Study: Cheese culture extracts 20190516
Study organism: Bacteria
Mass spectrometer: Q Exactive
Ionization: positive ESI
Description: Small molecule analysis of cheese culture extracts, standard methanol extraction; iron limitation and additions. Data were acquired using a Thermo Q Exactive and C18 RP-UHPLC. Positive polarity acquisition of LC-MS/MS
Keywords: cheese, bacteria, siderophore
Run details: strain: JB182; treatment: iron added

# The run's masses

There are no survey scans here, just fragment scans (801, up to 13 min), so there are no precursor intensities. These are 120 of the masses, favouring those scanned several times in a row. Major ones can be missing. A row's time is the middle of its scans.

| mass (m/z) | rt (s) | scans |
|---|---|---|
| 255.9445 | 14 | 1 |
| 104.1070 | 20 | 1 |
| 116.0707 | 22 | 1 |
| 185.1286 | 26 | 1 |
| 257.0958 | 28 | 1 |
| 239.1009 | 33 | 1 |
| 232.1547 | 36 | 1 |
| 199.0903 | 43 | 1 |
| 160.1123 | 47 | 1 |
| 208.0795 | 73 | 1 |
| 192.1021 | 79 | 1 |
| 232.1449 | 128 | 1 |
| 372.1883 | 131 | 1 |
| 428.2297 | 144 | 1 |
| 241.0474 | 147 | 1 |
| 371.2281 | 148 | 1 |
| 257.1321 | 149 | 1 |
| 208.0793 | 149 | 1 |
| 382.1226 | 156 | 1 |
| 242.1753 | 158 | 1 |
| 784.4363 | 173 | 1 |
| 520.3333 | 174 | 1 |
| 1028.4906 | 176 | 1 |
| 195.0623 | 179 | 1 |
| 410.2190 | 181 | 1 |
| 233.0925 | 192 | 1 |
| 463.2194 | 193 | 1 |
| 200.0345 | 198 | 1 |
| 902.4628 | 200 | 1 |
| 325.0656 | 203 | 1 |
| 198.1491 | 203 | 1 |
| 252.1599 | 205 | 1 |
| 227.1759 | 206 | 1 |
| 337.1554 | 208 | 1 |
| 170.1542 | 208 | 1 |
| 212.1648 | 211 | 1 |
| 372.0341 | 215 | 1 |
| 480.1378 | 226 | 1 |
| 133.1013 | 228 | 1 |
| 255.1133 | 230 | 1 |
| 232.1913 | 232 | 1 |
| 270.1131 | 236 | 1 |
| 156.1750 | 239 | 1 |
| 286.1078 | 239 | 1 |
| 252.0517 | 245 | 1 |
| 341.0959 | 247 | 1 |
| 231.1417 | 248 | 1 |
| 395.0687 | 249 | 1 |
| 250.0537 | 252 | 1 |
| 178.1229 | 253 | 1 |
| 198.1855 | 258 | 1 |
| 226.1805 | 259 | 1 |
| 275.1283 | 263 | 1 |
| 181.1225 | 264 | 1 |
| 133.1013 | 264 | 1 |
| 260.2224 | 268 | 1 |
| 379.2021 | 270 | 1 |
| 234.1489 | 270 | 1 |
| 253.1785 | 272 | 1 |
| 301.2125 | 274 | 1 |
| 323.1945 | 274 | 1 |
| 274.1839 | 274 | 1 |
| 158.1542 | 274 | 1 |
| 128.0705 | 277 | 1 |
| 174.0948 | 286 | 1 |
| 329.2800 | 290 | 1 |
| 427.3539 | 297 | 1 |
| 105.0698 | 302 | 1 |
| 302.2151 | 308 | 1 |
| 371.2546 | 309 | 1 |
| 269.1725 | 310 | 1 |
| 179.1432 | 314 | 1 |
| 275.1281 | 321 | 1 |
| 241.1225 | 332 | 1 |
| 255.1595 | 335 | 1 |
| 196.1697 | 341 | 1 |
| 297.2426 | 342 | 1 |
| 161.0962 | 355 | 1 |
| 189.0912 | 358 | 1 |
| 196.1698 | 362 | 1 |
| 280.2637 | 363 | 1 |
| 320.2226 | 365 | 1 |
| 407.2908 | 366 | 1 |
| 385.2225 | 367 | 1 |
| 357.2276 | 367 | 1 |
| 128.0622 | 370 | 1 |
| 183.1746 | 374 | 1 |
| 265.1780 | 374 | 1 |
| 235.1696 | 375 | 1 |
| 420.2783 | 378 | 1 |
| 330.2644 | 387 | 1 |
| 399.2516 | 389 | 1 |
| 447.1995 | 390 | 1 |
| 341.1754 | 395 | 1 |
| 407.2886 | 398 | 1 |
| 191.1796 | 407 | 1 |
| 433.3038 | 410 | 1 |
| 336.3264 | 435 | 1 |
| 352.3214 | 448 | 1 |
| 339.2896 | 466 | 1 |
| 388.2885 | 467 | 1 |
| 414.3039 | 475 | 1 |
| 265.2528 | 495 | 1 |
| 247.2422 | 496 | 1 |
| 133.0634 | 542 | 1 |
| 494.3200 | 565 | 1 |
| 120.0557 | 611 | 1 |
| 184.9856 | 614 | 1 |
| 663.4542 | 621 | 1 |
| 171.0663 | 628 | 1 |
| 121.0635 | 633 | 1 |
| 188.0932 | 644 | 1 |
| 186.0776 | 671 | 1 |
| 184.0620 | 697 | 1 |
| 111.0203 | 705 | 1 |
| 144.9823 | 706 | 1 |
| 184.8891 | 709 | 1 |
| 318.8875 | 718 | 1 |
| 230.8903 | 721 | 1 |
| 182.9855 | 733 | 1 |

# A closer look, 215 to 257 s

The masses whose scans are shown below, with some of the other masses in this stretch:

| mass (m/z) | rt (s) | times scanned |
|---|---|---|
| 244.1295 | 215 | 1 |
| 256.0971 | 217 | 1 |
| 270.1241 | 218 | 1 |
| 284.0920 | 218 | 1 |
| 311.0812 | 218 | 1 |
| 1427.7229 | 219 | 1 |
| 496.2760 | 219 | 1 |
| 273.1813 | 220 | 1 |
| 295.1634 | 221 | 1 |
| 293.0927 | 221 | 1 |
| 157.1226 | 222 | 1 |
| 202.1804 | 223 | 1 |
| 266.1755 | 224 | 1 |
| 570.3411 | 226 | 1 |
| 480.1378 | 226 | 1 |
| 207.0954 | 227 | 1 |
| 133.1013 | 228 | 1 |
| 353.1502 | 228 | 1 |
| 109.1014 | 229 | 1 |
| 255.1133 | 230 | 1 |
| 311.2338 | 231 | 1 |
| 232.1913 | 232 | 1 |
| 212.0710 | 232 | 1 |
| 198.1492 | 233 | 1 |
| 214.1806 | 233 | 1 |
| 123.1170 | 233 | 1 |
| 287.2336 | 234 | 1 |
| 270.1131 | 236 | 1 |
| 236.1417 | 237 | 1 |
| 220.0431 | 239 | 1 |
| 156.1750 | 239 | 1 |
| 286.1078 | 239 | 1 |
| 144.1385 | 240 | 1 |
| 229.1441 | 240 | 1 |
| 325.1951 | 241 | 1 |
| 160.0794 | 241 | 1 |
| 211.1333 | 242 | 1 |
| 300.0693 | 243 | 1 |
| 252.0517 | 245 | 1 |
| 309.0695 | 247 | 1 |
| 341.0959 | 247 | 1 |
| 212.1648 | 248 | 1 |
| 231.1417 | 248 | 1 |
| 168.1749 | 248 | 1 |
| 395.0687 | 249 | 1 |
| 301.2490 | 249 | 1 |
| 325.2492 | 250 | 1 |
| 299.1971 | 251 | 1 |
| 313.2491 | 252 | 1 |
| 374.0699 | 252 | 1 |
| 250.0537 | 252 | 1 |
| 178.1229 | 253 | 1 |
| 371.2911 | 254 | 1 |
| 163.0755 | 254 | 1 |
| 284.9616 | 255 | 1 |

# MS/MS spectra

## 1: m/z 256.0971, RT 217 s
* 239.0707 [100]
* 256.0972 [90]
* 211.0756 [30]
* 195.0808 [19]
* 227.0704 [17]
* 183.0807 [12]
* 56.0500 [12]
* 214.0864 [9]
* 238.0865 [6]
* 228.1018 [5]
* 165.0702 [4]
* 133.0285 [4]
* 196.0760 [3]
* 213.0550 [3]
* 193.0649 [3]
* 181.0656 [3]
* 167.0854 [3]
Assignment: The ion is C15H14NO3+.
Annotated peaks: 56.0500 C3H6N+; 165.0702 C13H9+ loss of C2H5NO3; 183.0807 C13H11O+ loss of C2H3NO2; 195.0808 C14H11O+ loss of CH3NO2; 211.0756 C14H11O2+ loss of CH3NO; 214.0864 C13H12NO2+ loss of C2H2O; 227.0704 C14H11O3+ loss of CH3N; 228.1018 C14H14NO2+ loss of CO; 238.0865 C15H12NO2+ loss of H2O; 239.0707 C15H11O3+ loss of NH3; 256.0972 precursor

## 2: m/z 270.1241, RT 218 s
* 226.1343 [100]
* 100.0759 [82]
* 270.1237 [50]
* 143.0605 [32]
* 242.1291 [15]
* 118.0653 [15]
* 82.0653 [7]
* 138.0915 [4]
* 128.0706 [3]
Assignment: The ion is C15H16N3O2+.
Annotated peaks: 82.0653 C5H8N+ loss of C10H8N2O2; 100.0759 C5H10NO+ loss of C10H6N2O; 118.0653 C8H8N+ loss of C7H8N2O2; 138.0915 C8H12NO+ loss of C7H4N2O; 143.0605 C9H7N2+ loss of C6H9NO2; 226.1343 C14H16N3+ loss of CO2; 242.1291 C14H16N3O+ loss of CO; 270.1237 precursor

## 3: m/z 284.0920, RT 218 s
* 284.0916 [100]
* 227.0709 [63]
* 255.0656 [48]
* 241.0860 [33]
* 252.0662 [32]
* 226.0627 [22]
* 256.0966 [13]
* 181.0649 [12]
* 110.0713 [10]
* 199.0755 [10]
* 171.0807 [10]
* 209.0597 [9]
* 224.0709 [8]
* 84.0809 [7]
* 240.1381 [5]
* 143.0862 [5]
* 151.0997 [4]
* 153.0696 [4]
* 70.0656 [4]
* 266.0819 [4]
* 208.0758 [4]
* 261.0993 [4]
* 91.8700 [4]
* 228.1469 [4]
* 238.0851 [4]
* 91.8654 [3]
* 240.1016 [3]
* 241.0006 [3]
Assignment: The ion is C16H14NO4+.
Annotated peaks: 70.0656 C4H8N+; 143.0862 C11H11+ loss of C5H3NO4; 153.0696 C12H9+ loss of C4H5NO4; 171.0807 C12H11O+ loss of C4H3NO3; 181.0649 C13H9O+ loss of C3H5NO3; 199.0755 C13H11O2+ loss of C3H3NO2; 208.0758 C14H10NO+ loss of C2H4O3; 209.0597 C14H9O2+ loss of C2H5NO2; 224.0709 C14H10NO2+ loss of C2H4O2; 226.0627 C14H10O3+•; 227.0709 C14H11O3+ loss of C2H3NO; 240.1016 C15H14NO2+ loss of CO2; 241.0860 C15H13O3+ loss of HNCO; 252.0662 C15H10NO3+ loss of CH4O; 255.0656 C15H11O4+ loss of CH3N; 256.0966 C15H14NO3+ loss of CO; 266.0819 C16H12NO3+ loss of H2O; 284.0916 precursor

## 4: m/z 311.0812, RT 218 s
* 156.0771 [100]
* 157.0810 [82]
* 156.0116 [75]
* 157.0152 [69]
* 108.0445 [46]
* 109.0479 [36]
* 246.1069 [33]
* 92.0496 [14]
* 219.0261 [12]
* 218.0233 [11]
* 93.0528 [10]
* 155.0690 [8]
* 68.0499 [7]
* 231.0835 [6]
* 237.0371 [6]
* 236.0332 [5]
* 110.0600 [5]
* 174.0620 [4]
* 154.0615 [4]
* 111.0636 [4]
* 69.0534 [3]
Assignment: [M+H]+ of C12H14N4O4S, probably Sulfadimethoxine, COc1cc(NS(=O)(=O)c2ccc(N)cc2)nc(OC)n1. Class: Benzene and substituted derivatives.
Chance of each structure for C12H14N4O4S [M+H]+: 71% Sulfadimethoxine, COc1cc(NS(=O)(=O)c2ccc(N)cc2)nc(OC)n1; 17% sulphamoprine, COc1cc(OC)nc(NS(=O)(=O)c2ccc(N)cc2)n1; 6% Sulfadoxine, COc1ncnc(NS(=O)(=O)c2ccc(N)cc2)c1OC; 6% none of these
Annotated peaks: 68.0499 C4H6N+; 92.0496 C6H6N+; 108.0445 C6H6NO+; 110.0600 C6H8NO+; 154.0615 C6H8N3O2+ loss of C6H7NO2S; 156.0116 C6H6NO2S+ loss of C6H9N3O2; 156.0771 C6H10N3O2+ loss of C6H5NO2S; 218.0233 C6H8N3O4S+ loss of C6H7N

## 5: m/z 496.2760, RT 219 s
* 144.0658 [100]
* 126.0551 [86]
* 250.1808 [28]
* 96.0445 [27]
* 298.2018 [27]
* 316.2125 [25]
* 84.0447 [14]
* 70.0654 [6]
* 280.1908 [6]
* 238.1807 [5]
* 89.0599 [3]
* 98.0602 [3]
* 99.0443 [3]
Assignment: Ion C22H42NO11+, likely [M+H]+ of C22H41NO11; structure open.
Annotated peaks: 70.0654 C4H8N+; 84.0447 C4H6NO+; 96.0445 C5H6NO+; 126.0551 C6H8NO2+; 144.0658 C6H10NO3+; 238.1807 C14H24NO2+; 250.1808 C15H24NO2+; 298.2018 C16H28NO4+ loss of C6H14O7; 316.2125 C16H30NO5+ loss of C6H12O6

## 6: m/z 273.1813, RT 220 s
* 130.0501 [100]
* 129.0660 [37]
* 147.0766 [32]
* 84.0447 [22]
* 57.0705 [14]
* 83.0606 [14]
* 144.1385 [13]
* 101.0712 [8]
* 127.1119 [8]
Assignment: C13H24N2O4, [M+H]+, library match (level 2). SMILES C(CCCC)CCC(=O)NC(CCC(N)=O)C(=O)O.
Annotated peaks: 57.0705 C4H9+; 83.0606 C4H7N2+ loss of C9H18O4; 84.0447 C4H6NO+ loss of C9H19NO3; 101.0712 C4H9N2O+ loss of C9H16O3; 127.1119 C8H15O+ loss of C5H10N2O3; 129.0660 C5H9N2O2+ loss of C8H16O2; 130.0501 C5H8NO3+ loss of C8H17NO; 144.1385 C8H18NO+ loss of C5H7NO3; 147.0766 C5H11N2O3+ loss of C8H14O

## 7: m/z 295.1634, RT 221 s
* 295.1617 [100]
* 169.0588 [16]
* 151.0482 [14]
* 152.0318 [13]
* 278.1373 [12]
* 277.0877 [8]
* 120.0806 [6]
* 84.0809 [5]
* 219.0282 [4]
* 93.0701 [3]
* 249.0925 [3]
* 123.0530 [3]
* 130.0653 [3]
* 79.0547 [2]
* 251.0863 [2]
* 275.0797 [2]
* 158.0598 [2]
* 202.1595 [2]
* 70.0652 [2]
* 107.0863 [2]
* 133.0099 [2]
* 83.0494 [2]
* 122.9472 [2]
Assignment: Comes out with scan 6, and the two masses fit one molecule, C13H24N2O4, as [M+H]+ there and [M+Na]+ here. So this ion is probably C13H24N2NaO4+.
Annotated peaks: 70.0652 C4H8N+; 79.0547 C6H7+; 83.0494 C5H7O+; 84.0809 C5H10N+; 93.0701 C7H9+; 107.0863 C8H11+ loss of C5H13N2NaO4; 120.0806 C8H10N+; 123.0530 C4H8N2NaO+ loss of C9H16O3; 130.0653 C9H8N+; 151.0482 C5H8N2NaO2+ loss of C8H16O2; 152.0318 C5H7NNaO3+ loss of C8H17NO; 158.0598 C10H8NO+; 169.0588 C5H10N2NaO3+ loss of C8H14O; 278.1373 C13H21NNaO4+ loss of NH3; 295.1617 precursor

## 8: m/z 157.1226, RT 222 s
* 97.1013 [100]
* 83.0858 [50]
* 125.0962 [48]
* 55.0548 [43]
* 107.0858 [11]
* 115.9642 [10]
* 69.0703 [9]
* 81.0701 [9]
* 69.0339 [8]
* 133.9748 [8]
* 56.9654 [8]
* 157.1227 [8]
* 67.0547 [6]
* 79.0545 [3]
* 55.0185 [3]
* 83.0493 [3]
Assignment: The ion is C9H17O2+.
Annotated peaks: 55.0548 C4H7+ loss of C5H10O2; 67.0547 C5H7+ loss of C4H10O2; 69.0339 C4H5O+ loss of C5H12O; 69.0703 C5H9+ loss of C4H8O2; 81.0701 C6H9+ loss of C3H8O2; 83.0858 C6H11+ loss of C3H6O2; 97.1013 C7H13+ loss of C2H4O2; 107.0858 C8H11+; 125.0962 C8H13O+ loss of CH4O; 157.1227 precursor

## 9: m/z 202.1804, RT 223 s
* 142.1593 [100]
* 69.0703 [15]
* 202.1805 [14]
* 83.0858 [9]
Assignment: Ion C11H24NO2+, likely [M+H]+ of C11H23NO2; structure open.
Annotated peaks: 69.0703 C5H9+ loss of C6H15NO2; 83.0858 C6H11+ loss of C5H13NO2; 142.1593 C9H20N+ loss of C2H4O2; 202.1805 precursor

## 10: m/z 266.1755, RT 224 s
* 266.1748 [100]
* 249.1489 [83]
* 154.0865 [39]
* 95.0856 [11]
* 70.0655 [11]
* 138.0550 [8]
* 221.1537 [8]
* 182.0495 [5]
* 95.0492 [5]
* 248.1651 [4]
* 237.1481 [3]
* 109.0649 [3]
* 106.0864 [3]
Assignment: The ion is C15H24NO3+.
Annotated peaks: 70.0655 C4H8N+ loss of C11H16O3; 95.0492 C6H7O+ loss of C9H17NO2; 95.0856 C7H11+ loss of C8H13NO3; 138.0550 C7H8NO2+ loss of C8H16O; 154.0865 C8H12NO2+ loss of C7H12O; 221.1537 C14H21O2+ loss of CH3NO; 248.1651 C15H22NO2+ loss of H2O; 249.1489 C15H21O3+ loss of NH3; 266.1748 precursor

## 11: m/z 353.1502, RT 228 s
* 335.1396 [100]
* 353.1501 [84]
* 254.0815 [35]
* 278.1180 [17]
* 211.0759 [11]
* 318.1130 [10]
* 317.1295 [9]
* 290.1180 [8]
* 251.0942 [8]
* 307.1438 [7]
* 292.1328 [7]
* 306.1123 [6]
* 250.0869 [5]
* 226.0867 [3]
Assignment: The ion is C20H21N2O4+.
Annotated peaks: 211.0759 C14H11O2+ loss of C6H10N2O2; 250.0869 C16H12NO2+ loss of C4H9NO2; 254.0815 C15H12NO3+ loss of C5H9NO; 278.1180 C18H16NO2+ loss of C2H5NO2; 290.1180 C19H16NO2+ loss of CH5NO2; 292.1328 C19H18NO2+ loss of CH3NO2; 306.1123 C19H16NO3+ loss of CH5NO; 307.1438 C19H19N2O2+ loss of CH2O2; 317.1295 C20H17N2O2+ loss of 2 H2O; 318.1130 C20H16NO3+ loss of H2O + NH3; 335.1396 C20H19N2O3+ loss of H2O; 353.1501 precursor

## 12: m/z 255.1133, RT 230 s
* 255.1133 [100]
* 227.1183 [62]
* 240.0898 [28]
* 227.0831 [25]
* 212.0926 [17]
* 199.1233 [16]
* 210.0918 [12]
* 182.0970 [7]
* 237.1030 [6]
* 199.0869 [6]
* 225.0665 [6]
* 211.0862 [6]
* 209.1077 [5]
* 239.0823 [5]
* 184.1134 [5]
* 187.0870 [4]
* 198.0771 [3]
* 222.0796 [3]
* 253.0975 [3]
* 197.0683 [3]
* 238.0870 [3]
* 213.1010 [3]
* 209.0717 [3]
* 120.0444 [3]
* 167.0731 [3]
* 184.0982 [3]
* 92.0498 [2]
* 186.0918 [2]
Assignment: Ion C15H15N2O2+, likely [M+H]+ of C15H14N2O2; structure open.
Annotated peaks: 120.0444 C7H6NO+ loss of C8H9NO; 182.0970 C13H12N+ loss of C2H3NO2; 187.0870 C11H11N2O+ loss of C4H4O; 199.0869 C12H11N2O+ loss of C3H4O; 199.1233 C13H15N2+ loss of C2O2; 209.0717 C13H9N2O+ loss of C2H6O; 209.1077 C14H13N2+ loss of CH2O2; 210.0918 C14H12NO+ loss of CH3NO; 211.0862 C13H11N2O+ loss of C2H4O; 225.0665 C13H9N2O2+ loss of C2H6; 227.1183 C14H15N2O+ loss of CO; 237.1030 C15H13N2O+ loss of H2O; 238.0870 C15H12NO2+ loss of NH3; 239.0823 C14H11N2O2+ loss of CH4; 240.0898 C14H12N2O2+•; 255.1133 precursor

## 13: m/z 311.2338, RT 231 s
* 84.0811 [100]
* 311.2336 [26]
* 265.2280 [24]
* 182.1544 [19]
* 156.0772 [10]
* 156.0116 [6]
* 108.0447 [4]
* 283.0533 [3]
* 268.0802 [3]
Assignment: The ion is C17H31N2O3+.
Annotated peaks: 84.0811 C5H10N+; 182.1544 C11H20NO+ loss of C6H11NO2; 265.2280 C16H29N2O+ loss of CH2O2; 311.2336 precursor

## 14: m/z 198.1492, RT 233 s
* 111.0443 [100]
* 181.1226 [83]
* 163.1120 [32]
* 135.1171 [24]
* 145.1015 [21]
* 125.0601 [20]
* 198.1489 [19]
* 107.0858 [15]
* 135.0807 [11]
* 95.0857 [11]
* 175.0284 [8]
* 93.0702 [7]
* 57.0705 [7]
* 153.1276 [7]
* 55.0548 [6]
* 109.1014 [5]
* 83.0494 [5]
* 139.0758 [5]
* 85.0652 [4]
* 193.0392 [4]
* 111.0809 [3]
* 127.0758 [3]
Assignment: The ion is C11H20NO2+.
Annotated peaks: 55.0548 C4H7+ loss of C7H13NO2; 57.0705 C4H9+ loss of C7H11NO2; 83.0494 C5H7O+ loss of C6H13NO; 85.0652 C5H9O+ loss of C6H11NO; 93.0702 C7H9+ loss of C4H11NO2; 95.0857 C7H11+ loss of C4H9NO2; 107.0858 C8H11+ loss of C3H9NO2; 109.1014 C8H13+ loss of C3H7NO2; 111.0443 C6H7O2+ loss of C5H13N; 125.0601 C7H9O2+ loss of C4H11N; 135.0807 C9H11O+; 135.1171 C10H15+ loss of CH5NO2; 139.0758 C8H11O2+ loss of C3H9N; 145.1015 C11H13+ loss of 2 H2O + NH3; 153.1276 C10H17O+ loss of CH3NO; 163.1120 C11H15O+ loss of H2O + NH3; 181.1226 C11H17O2+ loss of NH3; 198.1489 precursor

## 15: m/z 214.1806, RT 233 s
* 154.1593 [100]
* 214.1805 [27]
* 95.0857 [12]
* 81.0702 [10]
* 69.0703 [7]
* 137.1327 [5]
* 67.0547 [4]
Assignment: Ion C12H24NO2+, likely [M+H]+ of C12H23NO2; structure open.
Chance of each structure for C12H23NO2 [M+H]+: 32% 3-aminododec-6-enoic acid, CCCCCC=CCCC(N)CC(=O)O; 68% none of these
Annotated peaks: 69.0703 C5H9+ loss of C7H15NO2; 81.0702 C6H9+ loss of C6H15NO2; 95.0857 C7H11+ loss of C5H13NO2; 137.1327 C10H17+ loss of C2H7NO2; 154.1593 C10H20N+ loss of C2H4O2; 214.1805 precursor

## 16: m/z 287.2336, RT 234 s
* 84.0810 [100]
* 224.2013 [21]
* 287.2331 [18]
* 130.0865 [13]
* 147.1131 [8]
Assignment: Ion C15H31N2O3+, likely [M+H]+ of C15H30N2O3; structure open.
Chance of each structure for C15H30N2O3 [M+H]+: 10% 2-amino-6-(nonanoylamino)hexanoic acid, CCCCCCCCC(=O)NCCCCC(N)C(=O)O (in silico); 6% CC(C)CCCCCC(=O)NC(CCCCN)C(=O)O (in silico); 4% Lys-C9:0, CCCCCCCCC(=O)NC(CCCCN)C(=O)O (in silico); 80% none of these
Annotated peaks: 84.0810 C5H10N+; 130.0865 C6H12NO2+ loss of C9H19NO; 147.1131 C6H15N2O2+ loss of C9H16O; 224.2013 C14H26NO+ loss of CH5NO2; 287.2331 precursor

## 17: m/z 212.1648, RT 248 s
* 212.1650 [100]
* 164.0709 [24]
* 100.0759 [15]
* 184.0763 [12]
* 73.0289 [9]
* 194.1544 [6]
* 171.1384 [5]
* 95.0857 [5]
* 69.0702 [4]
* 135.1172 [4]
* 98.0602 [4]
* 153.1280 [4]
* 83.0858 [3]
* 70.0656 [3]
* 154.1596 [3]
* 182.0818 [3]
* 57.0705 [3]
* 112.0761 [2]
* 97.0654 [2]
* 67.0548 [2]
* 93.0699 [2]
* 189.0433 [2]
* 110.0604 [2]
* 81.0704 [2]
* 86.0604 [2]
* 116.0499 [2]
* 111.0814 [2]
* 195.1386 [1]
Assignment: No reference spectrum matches. No formula scored well. Precursor loses H2O to 194.1544. By mass alone: 171.1384 C10H19O2+, 154.1596 C10H20N+, 153.1280 C10H17O+, 135.1172 C10H15+, 112.0761 C6H10NO+, 110.0604 C6H8NO+, 100.0759 C5H10NO+, 98.0602 C5H8NO+, 97.0654 C6H9O+, 95.0857 C7H11+, 93.0699 C7H9+, 86.0604 C4H8NO+, 83.0858 C6H11+, 81.0704 C6H9+, 73.0289 C3H5O2+, 70.0656 C4H8N+, 69.0702 C5H9+, 67.0548 C5H7+, 57.0705 C4H9+.

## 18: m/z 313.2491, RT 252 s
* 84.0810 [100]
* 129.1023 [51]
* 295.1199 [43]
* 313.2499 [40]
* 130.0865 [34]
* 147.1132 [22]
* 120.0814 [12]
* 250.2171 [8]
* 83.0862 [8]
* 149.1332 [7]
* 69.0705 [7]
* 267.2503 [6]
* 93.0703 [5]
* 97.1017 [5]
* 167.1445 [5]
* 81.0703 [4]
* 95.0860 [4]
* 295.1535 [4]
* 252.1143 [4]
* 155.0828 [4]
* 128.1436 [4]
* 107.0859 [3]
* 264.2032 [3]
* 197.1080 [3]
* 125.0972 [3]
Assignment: The ion is C17H33N2O3+.
Annotated peaks: 69.0705 C5H9+; 81.0703 C6H9+; 83.0862 C6H11+; 84.0810 C5H10N+; 93.0703 C7H9+; 95.0860 C7H11+; 97.1017 C7H13+; 120.0814 C8H10N+; 129.1023 C6H13N2O+ loss of C11H20O2; 130.0865 C6H12NO2+ loss of C11H21NO; 147.1132 C6H15N2O2+ loss of C11H18O; 149.1332 C11H17+ loss of C6H16N2O3; 250.2171 C16H28NO+ loss of CH5NO2; 313.2499 precursor

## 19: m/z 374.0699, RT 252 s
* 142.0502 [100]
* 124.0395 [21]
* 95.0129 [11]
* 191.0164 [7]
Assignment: Ion C18H16NO6S+; neutral C18H15NO6S, RDBE 12; structure open.
Annotated peaks: 95.0129 C5H3O2+; 124.0395 C6H6NO2+; 142.0502 C6H8NO3+; 191.0164 C10H7O2S+ loss of C8H9NO4

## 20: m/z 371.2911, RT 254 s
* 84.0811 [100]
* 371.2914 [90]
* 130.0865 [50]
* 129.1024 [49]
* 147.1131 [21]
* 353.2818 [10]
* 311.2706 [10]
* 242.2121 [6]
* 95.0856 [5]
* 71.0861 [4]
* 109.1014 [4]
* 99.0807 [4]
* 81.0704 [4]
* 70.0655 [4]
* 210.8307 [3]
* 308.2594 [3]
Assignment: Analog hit: Lys-C12:0 | CCCCCCCCCCCC(=O)NC(CCCCN)C(=O)O | [M+H]+ | delta +42.0106 | +C2H2O. Likely C20H38N2O4, observed as [M+H]+. Most simply an acetyl group added, position undetermined.
Annotated peaks: 71.0861 C5H11+; 81.0704 C6H9+; 84.0811 C5H10N+; 95.0856 C7H11+; 99.0807 C6H11O+; 109.1014 C8H13+; 129.1024 C6H13N2O+; 130.0865 C6H12NO2+; 147.1131 C6H15N2O2+; 308.2594 C19H34NO2+ loss of CH5NO2; 311.2706 C18H35N2O2+ loss of C2H4O2; 371.2914 precursor

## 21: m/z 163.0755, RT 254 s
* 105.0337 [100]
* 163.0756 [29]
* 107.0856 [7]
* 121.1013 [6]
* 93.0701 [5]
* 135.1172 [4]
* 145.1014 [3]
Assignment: The ion is C10H11O2+.
Annotated peaks: 93.0701 C7H9+ loss of C3H2O2; 105.0337 C7H5O+ loss of C3H6O; 107.0856 C8H11+ loss of C2O2; 163.0756 precursor

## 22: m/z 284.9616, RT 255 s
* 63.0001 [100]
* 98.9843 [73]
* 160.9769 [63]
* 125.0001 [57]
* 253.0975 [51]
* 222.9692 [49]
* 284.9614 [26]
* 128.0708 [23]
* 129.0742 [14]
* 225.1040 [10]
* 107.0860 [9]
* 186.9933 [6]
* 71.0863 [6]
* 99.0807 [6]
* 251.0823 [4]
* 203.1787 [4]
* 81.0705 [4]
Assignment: Ion C6H13Cl3O4P+, likely [M+H]+ of C6H12Cl3O4P; structure open.
Chance of each structure for C6H12Cl3O4P [M+H]+: 47% Tris(2-chloroethyl) phosphate, O=P(OCCCl)(OCCCl)OCCCl; 53% none of these
Annotated peaks: 71.0863 C5H11+; 99.0807 C6H11O+; 284.9614 precursor

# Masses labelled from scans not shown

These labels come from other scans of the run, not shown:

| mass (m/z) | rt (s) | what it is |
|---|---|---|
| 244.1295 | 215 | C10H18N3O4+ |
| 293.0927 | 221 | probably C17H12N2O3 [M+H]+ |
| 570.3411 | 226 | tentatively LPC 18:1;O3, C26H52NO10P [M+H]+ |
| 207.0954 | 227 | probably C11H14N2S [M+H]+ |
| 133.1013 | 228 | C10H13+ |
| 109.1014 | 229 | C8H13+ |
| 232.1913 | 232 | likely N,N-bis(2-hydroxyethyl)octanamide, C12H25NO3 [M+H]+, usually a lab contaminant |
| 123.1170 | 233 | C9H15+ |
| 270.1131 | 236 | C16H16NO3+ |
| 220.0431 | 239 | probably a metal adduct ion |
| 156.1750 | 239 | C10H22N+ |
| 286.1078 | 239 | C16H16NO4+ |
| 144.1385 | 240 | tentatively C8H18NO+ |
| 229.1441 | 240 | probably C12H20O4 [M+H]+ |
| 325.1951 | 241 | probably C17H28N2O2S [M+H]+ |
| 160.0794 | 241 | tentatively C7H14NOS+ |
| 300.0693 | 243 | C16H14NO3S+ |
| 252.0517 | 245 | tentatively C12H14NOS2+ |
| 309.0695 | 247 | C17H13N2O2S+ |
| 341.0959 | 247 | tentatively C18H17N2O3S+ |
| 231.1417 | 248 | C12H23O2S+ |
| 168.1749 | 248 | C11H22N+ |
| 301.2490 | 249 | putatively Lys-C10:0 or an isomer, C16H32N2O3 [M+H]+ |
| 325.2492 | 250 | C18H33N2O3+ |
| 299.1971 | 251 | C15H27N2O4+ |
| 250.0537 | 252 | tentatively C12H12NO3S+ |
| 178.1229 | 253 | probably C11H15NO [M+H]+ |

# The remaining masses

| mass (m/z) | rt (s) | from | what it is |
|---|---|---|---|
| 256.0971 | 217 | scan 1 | C15H14NO3+ |
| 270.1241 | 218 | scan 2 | C15H16N3O2+ |
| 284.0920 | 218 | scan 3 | C16H14NO4+ |
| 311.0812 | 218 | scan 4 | likely Sulfadimethoxine, C12H14N4O4S [M+H]+, often an added standard |
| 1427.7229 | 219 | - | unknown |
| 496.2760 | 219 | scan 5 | probably C22H41NO11 [M+H]+ |
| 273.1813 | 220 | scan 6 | putatively CCCCCCCC(=O)NC(CCC(N)=O)C(=O)O, C13H24N2O4 [M+H]+ |
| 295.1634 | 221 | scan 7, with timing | probably [M+Na]+ of the molecule that gives 273.1813 (putatively CCCCCCCC(=O)NC(CCC(N)=O)C(=O)O) |
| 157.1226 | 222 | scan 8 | C9H17O2+ |
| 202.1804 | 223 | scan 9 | probably C11H23NO2 [M+H]+ |
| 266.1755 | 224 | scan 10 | C15H24NO3+ |
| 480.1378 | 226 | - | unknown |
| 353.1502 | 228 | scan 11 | C20H21N2O4+ |
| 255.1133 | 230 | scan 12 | probably C15H14N2O2 [M+H]+ |
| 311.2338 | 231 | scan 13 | C17H31N2O3+ |
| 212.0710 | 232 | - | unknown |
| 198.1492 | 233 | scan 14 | C11H20NO2+ |
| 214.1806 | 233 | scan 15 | probably C12H23NO2 [M+H]+ |
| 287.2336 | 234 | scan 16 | probably C15H30N2O3 [M+H]+ |
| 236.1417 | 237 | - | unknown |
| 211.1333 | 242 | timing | probably [M+H-H2O]+ of the molecule that gives 229.1441 (C12H20O4) |
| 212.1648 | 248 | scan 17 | unknown |
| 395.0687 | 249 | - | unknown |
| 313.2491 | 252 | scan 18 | C17H33N2O3+ |
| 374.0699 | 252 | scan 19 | C18H16NO6S+ |
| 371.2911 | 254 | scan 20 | probably C20H38N2O4 [M+H]+ |
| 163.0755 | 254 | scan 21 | C10H11O2+ |
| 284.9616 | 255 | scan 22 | probably C6H12Cl3O4P [M+H]+ |

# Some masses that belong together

- At 220 s, 2 masses probably come from one molecule, putatively CCCCCCCC(=O)NC(CCC(N)=O)C(=O)O (C13H24N2O4): 273.1813 [M+H]+ and 295.1634 [M+Na]+.
- At 240 s, 2 masses probably come from one molecule, C12H20O4: 229.1441 [M+H]+ and 211.1333 [M+H-H2O]+.